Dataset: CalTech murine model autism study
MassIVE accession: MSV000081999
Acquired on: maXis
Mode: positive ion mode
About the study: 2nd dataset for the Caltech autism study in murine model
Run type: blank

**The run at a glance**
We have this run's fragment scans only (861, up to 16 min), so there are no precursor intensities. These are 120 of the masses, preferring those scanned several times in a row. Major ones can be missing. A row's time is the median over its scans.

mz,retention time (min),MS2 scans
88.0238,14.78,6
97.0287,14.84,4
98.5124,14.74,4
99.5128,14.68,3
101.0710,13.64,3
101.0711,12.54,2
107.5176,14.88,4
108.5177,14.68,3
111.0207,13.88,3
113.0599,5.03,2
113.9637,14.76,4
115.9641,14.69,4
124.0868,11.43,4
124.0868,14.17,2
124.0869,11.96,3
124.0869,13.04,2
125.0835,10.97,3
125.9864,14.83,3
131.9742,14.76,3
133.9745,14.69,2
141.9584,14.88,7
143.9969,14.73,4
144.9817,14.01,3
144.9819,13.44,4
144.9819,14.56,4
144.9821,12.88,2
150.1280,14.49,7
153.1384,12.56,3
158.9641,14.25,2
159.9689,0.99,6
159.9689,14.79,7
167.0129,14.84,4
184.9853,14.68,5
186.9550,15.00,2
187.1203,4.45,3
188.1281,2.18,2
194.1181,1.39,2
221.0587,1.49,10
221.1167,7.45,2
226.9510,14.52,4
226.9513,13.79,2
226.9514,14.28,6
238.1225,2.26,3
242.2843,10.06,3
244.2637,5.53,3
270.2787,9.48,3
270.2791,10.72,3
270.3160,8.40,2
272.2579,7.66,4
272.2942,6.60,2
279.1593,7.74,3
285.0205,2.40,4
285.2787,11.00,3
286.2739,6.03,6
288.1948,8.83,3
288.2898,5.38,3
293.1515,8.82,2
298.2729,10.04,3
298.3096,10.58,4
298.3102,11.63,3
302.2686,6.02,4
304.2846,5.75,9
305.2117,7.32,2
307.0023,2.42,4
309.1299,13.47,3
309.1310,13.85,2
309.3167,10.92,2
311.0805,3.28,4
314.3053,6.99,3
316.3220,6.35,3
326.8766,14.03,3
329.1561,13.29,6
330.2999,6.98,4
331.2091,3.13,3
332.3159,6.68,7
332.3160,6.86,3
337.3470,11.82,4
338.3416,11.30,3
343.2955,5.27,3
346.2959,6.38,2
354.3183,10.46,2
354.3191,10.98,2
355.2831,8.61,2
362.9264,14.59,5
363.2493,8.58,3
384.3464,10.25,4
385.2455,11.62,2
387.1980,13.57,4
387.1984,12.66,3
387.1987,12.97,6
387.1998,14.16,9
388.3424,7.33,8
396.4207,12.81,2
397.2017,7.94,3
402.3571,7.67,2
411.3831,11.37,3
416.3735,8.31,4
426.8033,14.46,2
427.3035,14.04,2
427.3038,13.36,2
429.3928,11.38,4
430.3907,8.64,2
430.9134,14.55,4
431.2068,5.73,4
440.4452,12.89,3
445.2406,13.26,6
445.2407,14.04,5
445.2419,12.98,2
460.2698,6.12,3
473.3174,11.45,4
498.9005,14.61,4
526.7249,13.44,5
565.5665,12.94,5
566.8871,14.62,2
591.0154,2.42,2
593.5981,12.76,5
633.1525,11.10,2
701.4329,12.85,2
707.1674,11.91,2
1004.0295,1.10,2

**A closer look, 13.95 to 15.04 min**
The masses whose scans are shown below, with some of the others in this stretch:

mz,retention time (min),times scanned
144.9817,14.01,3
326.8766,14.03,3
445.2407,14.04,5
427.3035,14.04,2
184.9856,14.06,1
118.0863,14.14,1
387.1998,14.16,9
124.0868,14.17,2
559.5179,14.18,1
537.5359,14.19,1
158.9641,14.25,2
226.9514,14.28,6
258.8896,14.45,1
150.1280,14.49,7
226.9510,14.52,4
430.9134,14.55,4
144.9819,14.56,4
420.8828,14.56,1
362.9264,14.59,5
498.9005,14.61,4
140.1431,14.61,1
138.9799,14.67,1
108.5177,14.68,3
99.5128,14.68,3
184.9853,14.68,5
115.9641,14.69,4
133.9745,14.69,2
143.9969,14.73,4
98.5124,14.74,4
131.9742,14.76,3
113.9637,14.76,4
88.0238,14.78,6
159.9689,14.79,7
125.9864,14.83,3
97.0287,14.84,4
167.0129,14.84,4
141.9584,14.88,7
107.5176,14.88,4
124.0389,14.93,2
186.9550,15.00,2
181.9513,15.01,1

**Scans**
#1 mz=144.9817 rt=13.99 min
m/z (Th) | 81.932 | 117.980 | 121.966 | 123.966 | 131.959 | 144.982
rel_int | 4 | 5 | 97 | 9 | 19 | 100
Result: Reads as inorganic or metal-containing ion.

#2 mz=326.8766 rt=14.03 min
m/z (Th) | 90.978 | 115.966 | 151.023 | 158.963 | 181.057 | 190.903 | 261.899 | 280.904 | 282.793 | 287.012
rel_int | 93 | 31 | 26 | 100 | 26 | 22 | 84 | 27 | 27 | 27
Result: Reads as inorganic or metal-containing ion. This scan alone may not settle the call.

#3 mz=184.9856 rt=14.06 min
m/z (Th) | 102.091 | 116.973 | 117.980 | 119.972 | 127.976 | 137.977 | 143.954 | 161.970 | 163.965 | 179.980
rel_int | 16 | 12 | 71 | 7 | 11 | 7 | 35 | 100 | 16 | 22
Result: Reads as inorganic or metal-containing ion.

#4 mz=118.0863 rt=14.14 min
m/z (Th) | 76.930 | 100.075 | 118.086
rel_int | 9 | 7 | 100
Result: Ion formula C5H12NO2+; adduct and structure open. This scan alone may not settle the call.

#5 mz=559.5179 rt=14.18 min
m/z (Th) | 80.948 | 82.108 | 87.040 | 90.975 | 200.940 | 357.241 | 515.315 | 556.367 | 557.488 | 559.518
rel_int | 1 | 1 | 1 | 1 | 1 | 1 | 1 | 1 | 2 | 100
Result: Ion formula C34H68N2NaO2+; adduct and structure open. Another ion of the same compound would help confirm this.

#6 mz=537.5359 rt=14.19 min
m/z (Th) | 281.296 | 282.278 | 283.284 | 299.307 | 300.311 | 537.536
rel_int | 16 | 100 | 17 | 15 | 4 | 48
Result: [M+H]+ of C34H68N2O2; a weak lead is N-[2-(hexadecanoylamino)ethyl]hexadecanamide, CCCCCCCCCCCCCCCC(=O)NCCNC(=O)CCCCCCCCCCCCCCC or something close to it. Likely class: Fatty Acyls.
Chance of each structure for C34H68N2O2 [M+H]+:
- N-[2-(hexadecanoylamino)ethyl]hexadecanamide, CCCCCCCCCCCCCCCC(=O)NCCNC(=O)CCCCCCCCCCCCCCC, p=39%
- not listed, p=61%
Fragment ions:
- m/z 281.296 C18H37N2+
- m/z 282.278 C18H36NO+
- m/z 299.307 C18H39N2O+
- m/z 537.536 precursor

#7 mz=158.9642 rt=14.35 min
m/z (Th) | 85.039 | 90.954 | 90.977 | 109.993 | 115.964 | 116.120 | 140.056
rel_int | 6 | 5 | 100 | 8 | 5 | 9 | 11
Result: Reads as salt cluster ion. This scan alone may not settle the call.

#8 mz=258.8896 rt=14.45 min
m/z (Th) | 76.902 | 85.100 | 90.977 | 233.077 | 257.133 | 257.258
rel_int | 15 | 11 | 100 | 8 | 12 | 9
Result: Likely salt cluster ion: CH5O4Cl2Na3K+. This scan alone may not settle the call.

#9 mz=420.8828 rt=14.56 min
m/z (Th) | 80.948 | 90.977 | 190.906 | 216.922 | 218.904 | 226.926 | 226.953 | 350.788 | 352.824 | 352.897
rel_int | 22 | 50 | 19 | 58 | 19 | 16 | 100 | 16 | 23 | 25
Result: Reads as inorganic or metal-containing ion. This scan alone may not settle the call.

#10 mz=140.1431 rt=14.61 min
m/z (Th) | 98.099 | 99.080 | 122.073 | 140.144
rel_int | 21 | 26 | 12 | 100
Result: Ion formula probably C9H18N+.

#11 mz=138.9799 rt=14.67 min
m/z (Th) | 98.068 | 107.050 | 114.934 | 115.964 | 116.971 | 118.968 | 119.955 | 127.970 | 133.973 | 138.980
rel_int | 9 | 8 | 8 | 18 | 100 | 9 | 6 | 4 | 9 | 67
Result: Reads as inorganic or metal-containing ion.

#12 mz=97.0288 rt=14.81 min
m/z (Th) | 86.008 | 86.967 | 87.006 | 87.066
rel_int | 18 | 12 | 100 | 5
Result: Ion formula probably C5H5O2+. This scan alone may not settle the call. Some main peaks are unassigned, so the spectrum may be mixed.

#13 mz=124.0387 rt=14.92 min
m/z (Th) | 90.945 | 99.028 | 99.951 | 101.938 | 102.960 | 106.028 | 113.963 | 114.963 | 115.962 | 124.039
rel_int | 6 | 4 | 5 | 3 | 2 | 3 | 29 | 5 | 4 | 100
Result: Reads as inorganic or metal-containing ion.

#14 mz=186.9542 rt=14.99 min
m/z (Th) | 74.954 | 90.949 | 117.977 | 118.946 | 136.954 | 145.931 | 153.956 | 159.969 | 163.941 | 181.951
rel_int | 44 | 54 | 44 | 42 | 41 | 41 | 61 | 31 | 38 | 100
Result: Reads as inorganic or metal-containing ion. This scan alone may not settle the call.

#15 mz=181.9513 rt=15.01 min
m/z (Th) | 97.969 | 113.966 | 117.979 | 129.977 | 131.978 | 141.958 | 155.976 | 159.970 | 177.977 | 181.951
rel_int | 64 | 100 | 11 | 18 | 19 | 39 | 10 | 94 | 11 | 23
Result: Reads as inorganic or metal-containing ion.

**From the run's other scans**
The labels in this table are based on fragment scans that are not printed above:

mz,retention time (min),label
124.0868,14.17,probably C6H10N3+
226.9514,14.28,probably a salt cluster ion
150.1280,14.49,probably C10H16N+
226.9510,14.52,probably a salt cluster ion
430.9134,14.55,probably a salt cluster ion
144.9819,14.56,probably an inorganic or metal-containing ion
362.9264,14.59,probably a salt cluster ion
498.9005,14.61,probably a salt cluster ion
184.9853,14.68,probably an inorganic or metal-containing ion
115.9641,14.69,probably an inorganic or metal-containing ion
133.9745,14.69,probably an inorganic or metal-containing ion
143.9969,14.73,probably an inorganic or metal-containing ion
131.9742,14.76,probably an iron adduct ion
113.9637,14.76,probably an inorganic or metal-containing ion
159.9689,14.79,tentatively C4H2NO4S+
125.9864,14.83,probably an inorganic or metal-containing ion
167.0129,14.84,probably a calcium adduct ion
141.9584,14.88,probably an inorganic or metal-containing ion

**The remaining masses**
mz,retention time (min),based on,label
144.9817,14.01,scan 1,probably an inorganic or metal-containing ion
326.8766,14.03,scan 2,probably an inorganic or metal-containing ion
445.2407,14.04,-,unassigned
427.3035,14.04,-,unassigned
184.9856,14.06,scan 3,probably an inorganic or metal-containing ion
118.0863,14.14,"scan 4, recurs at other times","probably C5H12NO2+ (perhaps background, or a peak's tail)"
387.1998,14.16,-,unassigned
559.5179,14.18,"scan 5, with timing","probably [M+Na]+ of the molecule that gives 537.5359 (tentatively N-[2-(hexadecanoylamino)ethyl]hexadecanamide or an isomer), usually a lab contaminant"
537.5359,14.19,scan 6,"tentatively N-[2-(hexadecanoylamino)ethyl]hexadecanamide or an isomer, C34H68N2O2 [M+H]+, usually a lab contaminant"
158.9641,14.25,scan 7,probably a salt cluster ion
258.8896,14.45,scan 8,probably a salt cluster ion
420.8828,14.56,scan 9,probably an inorganic or metal-containing ion
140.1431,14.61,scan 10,tentatively C9H18N+
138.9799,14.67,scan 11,probably an inorganic or metal-containing ion
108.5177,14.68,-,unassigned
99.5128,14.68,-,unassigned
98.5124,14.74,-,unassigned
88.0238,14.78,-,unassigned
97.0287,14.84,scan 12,tentatively C5H5O2+ (the spectrum may be mixed)
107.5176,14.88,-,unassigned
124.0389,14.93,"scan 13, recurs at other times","probably an inorganic or metal-containing ion (perhaps background, or a peak's tail)"
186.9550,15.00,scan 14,probably an inorganic or metal-containing ion
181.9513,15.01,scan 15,probably an inorganic or metal-containing ion

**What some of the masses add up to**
- At 14.19 min, 2 masses probably come from one molecule, tentatively N-[2-(hexadecanoylamino)ethyl]hexadecanamide or an isomer (C34H68N2O2), usually a lab contaminant: 537.5359 [M+H]+ and 559.5179 [M+Na]+.